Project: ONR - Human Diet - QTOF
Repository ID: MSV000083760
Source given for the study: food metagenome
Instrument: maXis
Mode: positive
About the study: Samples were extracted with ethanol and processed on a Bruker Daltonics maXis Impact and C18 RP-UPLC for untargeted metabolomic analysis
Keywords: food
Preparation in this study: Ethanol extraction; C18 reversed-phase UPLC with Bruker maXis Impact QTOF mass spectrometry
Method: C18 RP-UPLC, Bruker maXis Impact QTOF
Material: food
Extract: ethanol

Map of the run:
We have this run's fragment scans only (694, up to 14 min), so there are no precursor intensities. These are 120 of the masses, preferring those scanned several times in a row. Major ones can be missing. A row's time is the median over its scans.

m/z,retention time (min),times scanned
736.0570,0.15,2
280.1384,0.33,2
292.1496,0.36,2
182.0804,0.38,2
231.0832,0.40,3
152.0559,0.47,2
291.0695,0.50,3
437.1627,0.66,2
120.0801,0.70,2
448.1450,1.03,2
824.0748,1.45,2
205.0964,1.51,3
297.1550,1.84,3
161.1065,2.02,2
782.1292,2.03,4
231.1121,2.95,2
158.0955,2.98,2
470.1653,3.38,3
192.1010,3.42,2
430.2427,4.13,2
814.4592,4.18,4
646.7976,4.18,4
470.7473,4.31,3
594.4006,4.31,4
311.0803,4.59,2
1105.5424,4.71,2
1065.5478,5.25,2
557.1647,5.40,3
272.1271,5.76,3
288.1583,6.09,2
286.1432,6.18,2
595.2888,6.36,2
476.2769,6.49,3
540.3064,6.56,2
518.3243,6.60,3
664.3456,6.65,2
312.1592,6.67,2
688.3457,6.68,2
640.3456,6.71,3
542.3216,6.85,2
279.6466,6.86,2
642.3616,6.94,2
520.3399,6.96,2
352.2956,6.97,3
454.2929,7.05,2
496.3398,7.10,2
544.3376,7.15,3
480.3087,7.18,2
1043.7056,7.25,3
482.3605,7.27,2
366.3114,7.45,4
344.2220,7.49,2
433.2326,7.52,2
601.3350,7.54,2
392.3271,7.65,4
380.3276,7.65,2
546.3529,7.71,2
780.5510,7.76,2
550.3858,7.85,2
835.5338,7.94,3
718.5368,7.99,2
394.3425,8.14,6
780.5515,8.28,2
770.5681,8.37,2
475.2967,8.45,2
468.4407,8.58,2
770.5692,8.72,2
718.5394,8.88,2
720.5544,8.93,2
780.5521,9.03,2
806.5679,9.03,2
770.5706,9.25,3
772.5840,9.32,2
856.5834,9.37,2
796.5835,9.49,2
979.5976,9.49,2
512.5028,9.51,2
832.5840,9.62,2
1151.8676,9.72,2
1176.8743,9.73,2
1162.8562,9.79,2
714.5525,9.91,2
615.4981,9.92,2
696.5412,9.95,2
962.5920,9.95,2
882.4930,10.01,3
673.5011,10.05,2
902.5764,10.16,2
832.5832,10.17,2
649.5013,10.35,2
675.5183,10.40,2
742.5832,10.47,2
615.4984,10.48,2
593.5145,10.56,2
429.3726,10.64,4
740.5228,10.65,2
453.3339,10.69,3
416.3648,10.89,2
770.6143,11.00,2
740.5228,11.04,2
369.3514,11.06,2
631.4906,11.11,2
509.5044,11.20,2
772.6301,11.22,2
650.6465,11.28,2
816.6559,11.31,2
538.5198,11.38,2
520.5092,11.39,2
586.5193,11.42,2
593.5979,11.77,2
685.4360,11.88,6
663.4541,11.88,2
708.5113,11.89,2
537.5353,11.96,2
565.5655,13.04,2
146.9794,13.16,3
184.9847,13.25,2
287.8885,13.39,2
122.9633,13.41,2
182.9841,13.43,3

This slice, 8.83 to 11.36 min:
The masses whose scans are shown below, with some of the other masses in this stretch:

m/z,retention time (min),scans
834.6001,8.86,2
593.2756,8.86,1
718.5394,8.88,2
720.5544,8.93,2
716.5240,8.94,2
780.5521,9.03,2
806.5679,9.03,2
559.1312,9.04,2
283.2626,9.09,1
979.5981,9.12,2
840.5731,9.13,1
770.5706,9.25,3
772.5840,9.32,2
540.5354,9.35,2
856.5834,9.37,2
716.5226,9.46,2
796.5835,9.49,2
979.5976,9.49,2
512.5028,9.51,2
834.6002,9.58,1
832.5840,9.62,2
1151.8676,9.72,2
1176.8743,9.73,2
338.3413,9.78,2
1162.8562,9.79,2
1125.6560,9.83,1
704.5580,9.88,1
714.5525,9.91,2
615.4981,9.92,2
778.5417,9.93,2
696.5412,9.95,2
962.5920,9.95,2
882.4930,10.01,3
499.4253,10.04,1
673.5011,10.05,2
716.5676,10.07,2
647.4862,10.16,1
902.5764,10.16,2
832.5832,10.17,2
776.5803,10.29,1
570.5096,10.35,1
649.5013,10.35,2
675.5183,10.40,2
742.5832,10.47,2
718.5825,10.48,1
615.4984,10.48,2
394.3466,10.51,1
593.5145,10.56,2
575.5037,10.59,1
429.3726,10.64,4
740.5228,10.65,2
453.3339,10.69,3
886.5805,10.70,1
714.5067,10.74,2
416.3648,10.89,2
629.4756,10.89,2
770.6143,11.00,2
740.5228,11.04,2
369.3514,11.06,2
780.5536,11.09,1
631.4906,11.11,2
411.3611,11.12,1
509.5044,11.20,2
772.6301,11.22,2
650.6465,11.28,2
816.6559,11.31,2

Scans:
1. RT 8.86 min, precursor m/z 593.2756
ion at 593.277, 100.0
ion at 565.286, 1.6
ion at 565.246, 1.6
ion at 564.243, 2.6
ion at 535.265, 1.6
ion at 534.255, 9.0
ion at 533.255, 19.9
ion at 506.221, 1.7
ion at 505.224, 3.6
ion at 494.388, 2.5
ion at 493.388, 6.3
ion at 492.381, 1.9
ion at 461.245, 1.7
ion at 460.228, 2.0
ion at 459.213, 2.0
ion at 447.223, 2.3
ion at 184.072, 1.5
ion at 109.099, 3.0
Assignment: Best ion formula, uncertain: C35H37N4O5+.
Peaks:
  m/z 593.277 C35H37N4O5+ precursor
  m/z 564.243 C34H34N3O5+ (CH3N lost)
  m/z 535.265 C33H35N4O3+ (C2H2O2 lost)
  m/z 533.255 C33H33N4O3+ (C2H4O2 lost)
  m/z 505.224 C31H29N4O3+ (C4H8O2 lost)
  m/z 461.245 C33H33O2+
  m/z 459.213 C29H31O5+
  m/z 447.223 C27H31N2O4+

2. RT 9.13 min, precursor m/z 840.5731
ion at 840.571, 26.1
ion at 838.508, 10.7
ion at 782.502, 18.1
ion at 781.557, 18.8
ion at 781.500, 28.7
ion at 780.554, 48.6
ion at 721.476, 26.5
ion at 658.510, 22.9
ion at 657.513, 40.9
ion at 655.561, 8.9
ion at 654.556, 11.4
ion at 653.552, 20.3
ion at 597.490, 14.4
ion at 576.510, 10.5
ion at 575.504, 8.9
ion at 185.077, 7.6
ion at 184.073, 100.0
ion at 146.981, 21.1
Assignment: A weak lead: PC 38:5;O2, C46H82NO10P, [M+H]+.
Peaks:
  m/z 840.571 C46H83NO10P+ precursor
  m/z 782.502 C43H75O10P+•
  m/z 781.500 C43H74O10P+ (C3H9N lost)
  m/z 780.554 C44H79NO8P+ (C2H4O2 lost)
  m/z 721.476 C41H70O8P+
  m/z 655.561 C43H75O4+
  m/z 654.556 C39H77NO4P+
  m/z 184.073 C5H15NO4P+

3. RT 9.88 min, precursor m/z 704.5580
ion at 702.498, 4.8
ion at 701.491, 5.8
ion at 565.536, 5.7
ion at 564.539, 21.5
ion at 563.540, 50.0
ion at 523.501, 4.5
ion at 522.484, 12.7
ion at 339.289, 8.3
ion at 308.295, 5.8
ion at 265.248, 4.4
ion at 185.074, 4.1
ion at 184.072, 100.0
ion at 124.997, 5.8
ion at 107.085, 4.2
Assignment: Best ion formula, uncertain: C39H79NO7P+.
Peaks:
  m/z 563.540 C37H71O3+
  m/z 522.484 C33H64NO3+
  m/z 339.289 C21H39O3+
  m/z 308.295 C20H38NO+
  m/z 184.072 C5H15NO4P+
  m/z 107.085 C8H11+

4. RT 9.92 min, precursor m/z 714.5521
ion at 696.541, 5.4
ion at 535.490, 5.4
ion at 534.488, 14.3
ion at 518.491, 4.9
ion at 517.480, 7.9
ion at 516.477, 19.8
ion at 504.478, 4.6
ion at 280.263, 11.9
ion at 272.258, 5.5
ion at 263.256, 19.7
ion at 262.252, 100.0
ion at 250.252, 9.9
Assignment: A weak lead: HexCer 34:2;O3, C40H75NO9, [M+H]+.
Peaks:
  m/z 696.541 C40H74NO8+ (H2O lost)
  m/z 534.488 C34H64NO3+
  m/z 518.491 C34H64NO2+
  m/z 516.477 C34H62NO2+
  m/z 504.478 C33H62NO2+
  m/z 280.263 C18H34NO+
  m/z 272.258 C16H34NO2+
  m/z 262.252 C18H32N+
  m/z 250.252 C17H32N+

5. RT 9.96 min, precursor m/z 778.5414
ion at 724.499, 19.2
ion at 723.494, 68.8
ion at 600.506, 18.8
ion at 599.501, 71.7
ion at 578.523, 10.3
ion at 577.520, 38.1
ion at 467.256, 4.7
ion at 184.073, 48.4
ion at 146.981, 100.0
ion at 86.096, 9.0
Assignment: The ion is C44H77NO8P+.
Peaks:
  m/z 723.494 C41H72O8P+ (C3H5N lost)
  m/z 599.501 C39H67O4+
  m/z 467.256 C25H40O6P+
  m/z 184.073 C5H15NO4P+
  m/z 86.096 C5H12N+

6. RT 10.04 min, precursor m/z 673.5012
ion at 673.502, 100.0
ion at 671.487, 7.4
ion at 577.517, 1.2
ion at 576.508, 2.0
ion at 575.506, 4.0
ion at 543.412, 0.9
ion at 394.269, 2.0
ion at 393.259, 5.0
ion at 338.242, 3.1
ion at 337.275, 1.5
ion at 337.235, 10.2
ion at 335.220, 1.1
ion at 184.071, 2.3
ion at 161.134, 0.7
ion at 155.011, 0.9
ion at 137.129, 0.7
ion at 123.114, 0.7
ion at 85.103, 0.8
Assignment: Best ion formula, uncertain: C39H70NaO7+.
Peaks:
  m/z 673.502 C39H70NaO7+ precursor
  m/z 393.259 C21H38NaO5+

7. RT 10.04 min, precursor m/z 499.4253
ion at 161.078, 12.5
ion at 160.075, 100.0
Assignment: Likely N-behenoyl-5-hydroxytryptamide, CCCCCCCCCCCCCCCCCCCCCC(=O)NCCc1c[nH]c2ccc(O)cc12 or a close isomer (C32H54N2O2, [M+H]+).
Peaks:
  m/z 160.075 C10H10NO+

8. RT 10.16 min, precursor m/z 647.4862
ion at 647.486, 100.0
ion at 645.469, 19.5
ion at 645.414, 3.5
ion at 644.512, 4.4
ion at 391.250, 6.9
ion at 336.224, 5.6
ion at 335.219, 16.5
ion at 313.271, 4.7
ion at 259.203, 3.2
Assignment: Ion C37H68NaO7+, likely [M+Na]+ of C37H68O7; structure open.

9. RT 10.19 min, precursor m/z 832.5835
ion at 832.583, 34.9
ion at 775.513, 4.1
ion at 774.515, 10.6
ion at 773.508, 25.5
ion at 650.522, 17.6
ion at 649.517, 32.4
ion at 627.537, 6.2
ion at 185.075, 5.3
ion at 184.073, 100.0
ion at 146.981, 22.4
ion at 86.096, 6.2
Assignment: Best ion formula, uncertain: C46H84NNaO8P+.
Peaks:
  m/z 832.583 C46H84NNaO8P+ precursor
  m/z 773.508 C43H75NaO8P+ (C3H9N lost)
  m/z 146.981 C2H5NaO4P+
  m/z 86.096 C5H12N+

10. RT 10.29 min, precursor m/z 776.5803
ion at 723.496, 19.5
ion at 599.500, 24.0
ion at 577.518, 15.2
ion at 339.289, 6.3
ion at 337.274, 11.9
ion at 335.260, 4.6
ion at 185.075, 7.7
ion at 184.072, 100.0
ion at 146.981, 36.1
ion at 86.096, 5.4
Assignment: Best ion formula, uncertain: C42H83NO9P+.
Peaks:
  m/z 599.500 C39H67O4+
  m/z 577.518 C37H69O4+
  m/z 339.289 C21H39O3+
  m/z 337.274 C21H37O3+
  m/z 184.072 C5H15NO4P+
  m/z 86.096 C5H12N+

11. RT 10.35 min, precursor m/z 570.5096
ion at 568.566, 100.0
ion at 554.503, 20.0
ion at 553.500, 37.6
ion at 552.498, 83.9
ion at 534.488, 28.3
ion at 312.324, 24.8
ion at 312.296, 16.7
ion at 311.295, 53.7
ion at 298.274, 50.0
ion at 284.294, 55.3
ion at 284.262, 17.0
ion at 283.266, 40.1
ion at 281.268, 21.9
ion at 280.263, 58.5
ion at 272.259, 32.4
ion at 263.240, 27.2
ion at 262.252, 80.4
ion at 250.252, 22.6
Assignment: The ion is C34H68NO5+.
Peaks:
  m/z 552.498 C34H66NO4+ (H2O lost)
  m/z 534.488 C34H64NO3+ (2 H2O lost)
  m/z 312.324 C20H42NO+
  m/z 311.295 C20H39O2+
  m/z 298.274 C18H36NO2+
  m/z 284.294 C18H38NO+
  m/z 280.263 C18H34NO+
  m/z 272.259 C16H34NO2+
  m/z 262.252 C18H32N+
  m/z 250.252 C17H32N+

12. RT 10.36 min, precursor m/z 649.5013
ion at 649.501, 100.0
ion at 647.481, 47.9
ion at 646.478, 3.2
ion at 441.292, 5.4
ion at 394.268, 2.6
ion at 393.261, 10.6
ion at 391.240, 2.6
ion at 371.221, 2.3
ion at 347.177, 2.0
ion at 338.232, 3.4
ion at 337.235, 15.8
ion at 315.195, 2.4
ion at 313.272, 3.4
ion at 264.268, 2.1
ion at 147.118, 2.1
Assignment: Best ion formula, uncertain: C37H70NaO7+.

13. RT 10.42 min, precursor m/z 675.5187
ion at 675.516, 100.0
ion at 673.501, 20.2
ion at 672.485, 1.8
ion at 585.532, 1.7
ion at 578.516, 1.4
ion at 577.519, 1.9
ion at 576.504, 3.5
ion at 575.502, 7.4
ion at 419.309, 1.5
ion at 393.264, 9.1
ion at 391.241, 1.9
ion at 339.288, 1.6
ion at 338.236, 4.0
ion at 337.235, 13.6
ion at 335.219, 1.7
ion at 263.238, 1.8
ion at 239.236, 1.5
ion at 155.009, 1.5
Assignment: The ion is C39H72NaO7+.
Peaks:
  m/z 675.516 C39H72NaO7+ precursor
  m/z 577.519 C37H69O4+ (C2H3NaO3 lost)
  m/z 419.309 C24H44NaO4+
  m/z 393.264 C23H37O5+
  m/z 391.241 C21H36NaO5+
  m/z 339.288 C21H39O3+
  m/z 239.236 C16H31O+

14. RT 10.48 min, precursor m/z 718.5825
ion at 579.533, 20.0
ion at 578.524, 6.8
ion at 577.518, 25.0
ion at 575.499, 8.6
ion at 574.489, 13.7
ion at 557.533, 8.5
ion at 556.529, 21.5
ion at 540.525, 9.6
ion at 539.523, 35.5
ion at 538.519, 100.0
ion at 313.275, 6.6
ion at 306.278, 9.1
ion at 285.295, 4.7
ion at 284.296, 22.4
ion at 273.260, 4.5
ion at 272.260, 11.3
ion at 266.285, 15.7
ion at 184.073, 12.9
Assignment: A weak lead: HexCer 34:0;O3, C40H79NO9, [M+H]+.
Peaks:
  m/z 579.533 C37H71O4+
  m/z 577.518 C37H69O4+
  m/z 575.499 C37H67O4+
  m/z 574.489 C37H66O4+•
  m/z 556.529 C34H70NO4+
  m/z 538.519 C34H68NO3+
  m/z 306.278 C20H36NO+

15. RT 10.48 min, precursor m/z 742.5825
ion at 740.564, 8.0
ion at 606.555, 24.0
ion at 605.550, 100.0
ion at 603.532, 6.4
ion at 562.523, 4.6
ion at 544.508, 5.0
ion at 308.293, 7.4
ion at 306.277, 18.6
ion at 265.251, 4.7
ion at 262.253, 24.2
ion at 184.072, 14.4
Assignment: Probably HexCer 36:2;O3, C42H79NO9, as [M+H]+.
Peaks:
  m/z 605.550 C39H73O4+
  m/z 603.532 C39H71O4+
  m/z 544.508 C36H66NO2+
  m/z 308.293 C20H38NO+
  m/z 306.277 C20H36NO+
  m/z 265.251 C18H33O+
  m/z 262.253 C18H32N+

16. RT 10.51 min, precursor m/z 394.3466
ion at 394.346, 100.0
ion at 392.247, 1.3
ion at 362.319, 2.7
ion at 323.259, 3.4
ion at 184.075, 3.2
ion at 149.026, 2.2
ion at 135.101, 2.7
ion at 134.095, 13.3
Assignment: Tentatively DODPA, CC(C)(C)CC(C)(C)c1ccc(Nc2ccc(C(C)(C)CC(C)(C)C)cc2)cc1 (C28H43N, [M+H]+).
Candidates for C28H43N [M+H]+, with the chance of each:
  0.54 DODPA, CC(C)(C)CC(C)(C)c1ccc(Nc2ccc(C(C)(C)CC(C)(C)C)cc2)cc1
  0.05 CCCCCC(C)(C)c1ccc(Nc2ccc(C(C)(C)CCCCC)cc2)cc1
  0.05 CCC(C)(C)C(C)(C)c1ccc(Nc2ccc(C(C)(C)C(C)(C)CC)cc2)cc1
  0.36 other
Peaks:
  m/z 394.346 C28H44N+ precursor
  m/z 323.259 C23H33N+•
  m/z 134.095 C9H12N+

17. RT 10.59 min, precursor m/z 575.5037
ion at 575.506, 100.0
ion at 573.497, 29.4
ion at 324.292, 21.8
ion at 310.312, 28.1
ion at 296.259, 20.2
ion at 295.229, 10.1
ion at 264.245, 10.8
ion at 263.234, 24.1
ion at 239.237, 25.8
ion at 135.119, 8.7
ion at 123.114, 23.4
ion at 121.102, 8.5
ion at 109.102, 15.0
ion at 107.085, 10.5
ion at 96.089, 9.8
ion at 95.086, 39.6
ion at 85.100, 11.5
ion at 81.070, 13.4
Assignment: By mass alone: 121.102 C9H13+, 107.085 C8H11+, 95.086 C7H11+, 85.100 C6H13+, 81.070 C6H9+.

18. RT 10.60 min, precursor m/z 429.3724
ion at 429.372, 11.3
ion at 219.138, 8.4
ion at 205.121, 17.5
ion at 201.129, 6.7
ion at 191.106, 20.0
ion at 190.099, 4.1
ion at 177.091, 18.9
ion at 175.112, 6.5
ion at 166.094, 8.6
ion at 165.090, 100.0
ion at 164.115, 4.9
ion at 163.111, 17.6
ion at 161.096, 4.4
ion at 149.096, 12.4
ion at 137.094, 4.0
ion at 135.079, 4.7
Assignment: Ion C29H49O2+, likely [M+H]+ of C29H48O2; structure open.
Peaks:
  m/z 429.372 C29H49O2+ precursor
  m/z 219.138 C14H19O2+
  m/z 205.121 C13H17O2+
  m/z 191.106 C12H15O2+
  m/z 177.091 C11H13O2+
  m/z 175.112 C12H15O+
  m/z 165.090 C10H13O2+
  m/z 163.111 C11H15O+
  m/z 161.096 C11H13O+
  m/z 149.096 C10H13O+
  m/z 135.079 C9H11O+

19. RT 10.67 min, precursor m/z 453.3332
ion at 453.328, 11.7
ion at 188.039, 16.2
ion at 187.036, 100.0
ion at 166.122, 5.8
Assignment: Best ion formula, uncertain: C28H46NaO3+. Another ion of the same compound would help confirm this.
Peaks:
  m/z 453.328 C28H46NaO3+ precursor
  m/z 187.036 C9H8NaO3+

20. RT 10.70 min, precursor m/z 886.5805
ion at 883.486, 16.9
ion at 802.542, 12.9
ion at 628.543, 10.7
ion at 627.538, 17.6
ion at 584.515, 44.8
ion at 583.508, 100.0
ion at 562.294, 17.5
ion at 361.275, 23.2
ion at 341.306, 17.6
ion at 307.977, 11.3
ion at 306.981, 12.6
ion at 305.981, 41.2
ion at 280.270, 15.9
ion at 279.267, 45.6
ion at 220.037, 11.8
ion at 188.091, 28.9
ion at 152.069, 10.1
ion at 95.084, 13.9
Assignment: [M+H]+ of C47H84NO12P; a weak lead is CCCCCC=CCC=CCC=CCC=CCCCC(=O)OC(COC=CCCCCCCCCCCCCCC)COP(=O)(O)OCCNCC1(O)OCC(O)C(O)C1O or something close to it. Likely class: Glycerophospholipids.
Peaks:
  m/z 584.515 C35H71NO3P+
  m/z 583.508 C39H67O3+
  m/z 562.294 C23H49NO12P+
  m/z 361.275 C26H35N+•
  m/z 341.306 C24H39N+•
  m/z 279.267 C19H35O+
  m/z 220.037 C7H11NO5P+
  m/z 188.091 C8H14NO4+
  m/z 152.069 C8H10NO2+
  m/z 95.084 C7H11+

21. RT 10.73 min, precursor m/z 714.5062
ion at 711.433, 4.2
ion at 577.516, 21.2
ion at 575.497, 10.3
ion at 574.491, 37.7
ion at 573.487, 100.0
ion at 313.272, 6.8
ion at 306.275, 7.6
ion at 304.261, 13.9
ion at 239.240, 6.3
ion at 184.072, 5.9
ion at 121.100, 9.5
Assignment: The ion is C39H73NO8P+.
Peaks:
  m/z 577.516 C37H69O4+
  m/z 573.487 C37H65O4+
  m/z 313.272 C19H37O3+
  m/z 304.261 C20H34NO+
  m/z 184.072 C5H15NO4P+
  m/z 121.100 C9H13+

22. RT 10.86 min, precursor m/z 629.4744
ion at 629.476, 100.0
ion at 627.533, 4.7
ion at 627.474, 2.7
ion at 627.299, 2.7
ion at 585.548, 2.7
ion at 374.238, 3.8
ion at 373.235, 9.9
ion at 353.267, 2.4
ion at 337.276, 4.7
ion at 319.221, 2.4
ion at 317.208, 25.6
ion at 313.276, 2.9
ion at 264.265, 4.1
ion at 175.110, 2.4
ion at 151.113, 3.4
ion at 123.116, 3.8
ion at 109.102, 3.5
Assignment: Best ion formula, uncertain: C37H66NaO6+.
Peaks:
  m/z 373.235 C21H34NaO4+
  m/z 353.267 C21H37O4+
  m/z 319.221 C18H32NaO3+
  m/z 175.110 C12H15O+
  m/z 123.116 C9H15+

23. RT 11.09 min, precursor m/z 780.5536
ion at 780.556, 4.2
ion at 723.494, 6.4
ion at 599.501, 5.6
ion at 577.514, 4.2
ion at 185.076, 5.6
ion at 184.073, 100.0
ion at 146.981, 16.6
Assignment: Ion C44H79NO8P+, likely [M+H]+ of C44H78NO8P; structure open.
Peaks:
  m/z 780.556 C44H79NO8P+ precursor
  m/z 723.494 C41H72O8P+ (C3H7N lost)
  m/z 599.501 C39H67O4+
  m/z 577.514 C37H69O4+
  m/z 184.073 C5H15NO4P+

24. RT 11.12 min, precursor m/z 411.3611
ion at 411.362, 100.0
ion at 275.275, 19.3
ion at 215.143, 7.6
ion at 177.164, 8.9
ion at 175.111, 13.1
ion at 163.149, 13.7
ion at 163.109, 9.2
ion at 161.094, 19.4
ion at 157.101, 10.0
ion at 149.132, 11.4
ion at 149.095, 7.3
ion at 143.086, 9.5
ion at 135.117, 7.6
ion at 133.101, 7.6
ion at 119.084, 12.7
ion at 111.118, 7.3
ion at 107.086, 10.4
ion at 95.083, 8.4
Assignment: The ion is C29H47O+.

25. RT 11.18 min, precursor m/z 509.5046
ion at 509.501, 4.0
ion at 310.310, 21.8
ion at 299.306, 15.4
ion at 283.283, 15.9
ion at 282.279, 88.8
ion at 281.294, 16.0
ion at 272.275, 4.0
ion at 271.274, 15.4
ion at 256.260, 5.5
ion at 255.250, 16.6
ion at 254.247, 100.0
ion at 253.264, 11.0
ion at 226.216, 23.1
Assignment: [M+H]+ of C32H64N2O2; a weak lead is N-[2-(tetradecanoylamino)ethyl]hexadecanamide, CCCCCCCCCCCCCCCC(=O)NCCNC(=O)CCCCCCCCCCCCC or something close to it.
Peaks:
  m/z 509.501 C32H65N2O2+ precursor
  m/z 310.310 C20H40NO+
  m/z 299.306 C18H39N2O+
  m/z 282.279 C18H36NO+
  m/z 281.294 C18H37N2+
  m/z 271.274 C16H35N2O+
  m/z 254.247 C16H32NO+
  m/z 253.264 C16H33N2+
  m/z 226.216 C14H28NO+

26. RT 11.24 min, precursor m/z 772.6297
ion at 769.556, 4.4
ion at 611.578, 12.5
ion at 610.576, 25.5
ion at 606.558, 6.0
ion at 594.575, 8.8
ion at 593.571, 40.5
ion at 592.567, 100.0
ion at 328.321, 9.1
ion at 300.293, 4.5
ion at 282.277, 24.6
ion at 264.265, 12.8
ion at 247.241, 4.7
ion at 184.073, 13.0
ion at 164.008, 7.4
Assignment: The ion is C44H86NO9+.
Peaks:
  m/z 610.576 C38H76NO4+
  m/z 606.558 C42H72NO+
  m/z 592.567 C38H74NO3+
  m/z 328.321 C20H42NO2+
  m/z 282.277 C18H36NO+
  m/z 247.241 C18H31+

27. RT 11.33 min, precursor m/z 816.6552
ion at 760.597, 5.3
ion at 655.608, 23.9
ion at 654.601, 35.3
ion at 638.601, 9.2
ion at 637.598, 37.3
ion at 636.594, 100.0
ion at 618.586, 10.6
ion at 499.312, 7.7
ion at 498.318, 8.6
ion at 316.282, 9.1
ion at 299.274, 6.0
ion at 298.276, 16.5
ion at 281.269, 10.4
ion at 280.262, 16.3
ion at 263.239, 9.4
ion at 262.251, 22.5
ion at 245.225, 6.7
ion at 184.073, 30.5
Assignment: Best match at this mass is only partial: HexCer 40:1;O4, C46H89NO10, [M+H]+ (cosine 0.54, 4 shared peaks). Neutral losses: C6H10O5 to 654.601.

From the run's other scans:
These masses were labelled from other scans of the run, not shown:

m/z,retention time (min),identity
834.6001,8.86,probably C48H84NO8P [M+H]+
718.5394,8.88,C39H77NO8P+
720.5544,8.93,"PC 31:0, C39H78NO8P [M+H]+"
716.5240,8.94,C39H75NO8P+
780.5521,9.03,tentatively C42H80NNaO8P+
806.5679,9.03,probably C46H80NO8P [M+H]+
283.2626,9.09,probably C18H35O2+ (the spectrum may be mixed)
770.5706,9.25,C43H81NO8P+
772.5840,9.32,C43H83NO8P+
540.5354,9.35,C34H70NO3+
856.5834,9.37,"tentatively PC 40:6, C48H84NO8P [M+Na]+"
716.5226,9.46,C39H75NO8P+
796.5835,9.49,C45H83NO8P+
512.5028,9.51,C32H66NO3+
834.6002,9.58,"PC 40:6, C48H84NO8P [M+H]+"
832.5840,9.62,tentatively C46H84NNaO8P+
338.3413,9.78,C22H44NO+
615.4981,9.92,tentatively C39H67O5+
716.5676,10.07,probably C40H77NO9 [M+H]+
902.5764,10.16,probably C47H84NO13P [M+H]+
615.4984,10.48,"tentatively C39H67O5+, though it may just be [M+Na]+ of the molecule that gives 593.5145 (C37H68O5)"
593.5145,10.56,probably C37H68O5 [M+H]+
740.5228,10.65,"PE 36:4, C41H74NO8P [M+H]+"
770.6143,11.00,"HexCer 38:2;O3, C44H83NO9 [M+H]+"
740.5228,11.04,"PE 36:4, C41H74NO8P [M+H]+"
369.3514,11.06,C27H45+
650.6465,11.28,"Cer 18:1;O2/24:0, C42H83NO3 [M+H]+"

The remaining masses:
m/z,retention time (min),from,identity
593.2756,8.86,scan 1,tentatively C35H37N4O5+
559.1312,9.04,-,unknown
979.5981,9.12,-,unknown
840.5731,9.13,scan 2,"tentatively PC 38:5;O2, C46H82NO10P [M+H]+"
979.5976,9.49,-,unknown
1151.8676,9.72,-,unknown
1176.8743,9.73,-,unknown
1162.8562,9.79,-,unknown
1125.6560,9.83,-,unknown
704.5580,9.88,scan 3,tentatively C39H79NO7P+
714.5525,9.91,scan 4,"tentatively HexCer 34:2;O3, C40H75NO9 [M+H]+"
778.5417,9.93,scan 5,C44H77NO8P+
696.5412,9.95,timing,probably [M+H-H2O]+ of the molecule that gives 714.5525 (tentatively HexCer 34:2;O3)
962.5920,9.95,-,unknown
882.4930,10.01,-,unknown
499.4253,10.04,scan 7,"likely N-behenoyl-5-hydroxytryptamide or an isomer, C32H54N2O2 [M+H]+"
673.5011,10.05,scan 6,tentatively C39H70NaO7+
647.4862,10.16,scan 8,probably C37H68O7 [M+Na]+
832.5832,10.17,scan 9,tentatively C46H84NNaO8P+
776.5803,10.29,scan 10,tentatively C42H83NO9P+
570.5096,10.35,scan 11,C34H68NO5+
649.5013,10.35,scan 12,tentatively C37H70NaO7+
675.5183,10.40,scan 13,C39H72NaO7+
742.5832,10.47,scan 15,"likely HexCer 36:2;O3, C42H79NO9 [M+H]+"
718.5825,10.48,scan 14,"tentatively HexCer 34:0;O3, C40H79NO9 [M+H]+"
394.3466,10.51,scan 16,"tentatively DODPA, C28H43N [M+H]+, usually a lab contaminant"
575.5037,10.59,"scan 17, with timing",probably [M+H-H2O]+ of the molecule that gives 593.5145 (C37H68O5)
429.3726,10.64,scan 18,probably C29H48O2 [M+H]+
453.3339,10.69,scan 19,tentatively C28H46NaO3+
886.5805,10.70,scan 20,"tentatively CCCCCC=CCC=CCC=CCC=CCCCC(=O)OC(COC=CCCCCCCCCCCCCCC)COP(=O)(O)OCCNCC1(O)OCC(O)C(O)C1O or an isomer, C47H84NO12P [M+H]+"
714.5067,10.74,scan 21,C39H73NO8P+
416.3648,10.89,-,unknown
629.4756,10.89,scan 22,tentatively C37H66NaO6+
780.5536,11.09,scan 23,probably C44H78NO8P [M+H]+
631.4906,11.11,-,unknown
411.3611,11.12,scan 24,probably C29H47O+
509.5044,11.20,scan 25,"tentatively N-[2-(tetradecanoylamino)ethyl]hexadecanamide or an isomer, C32H64N2O2 [M+H]+, usually a lab contaminant"
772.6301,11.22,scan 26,C44H86NO9+
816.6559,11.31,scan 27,unknown

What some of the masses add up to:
- At 9.91 min, 2 masses probably come from one molecule, tentatively HexCer 34:2;O3 (C40H75NO9): 714.5525 [M+H]+ and 696.5412 [M+H-H2O]+.
- At 10.56 min, 2 masses probably come from one molecule, C37H68O5: 593.5145 [M+H]+ and 575.5037 [M+H-H2O]+.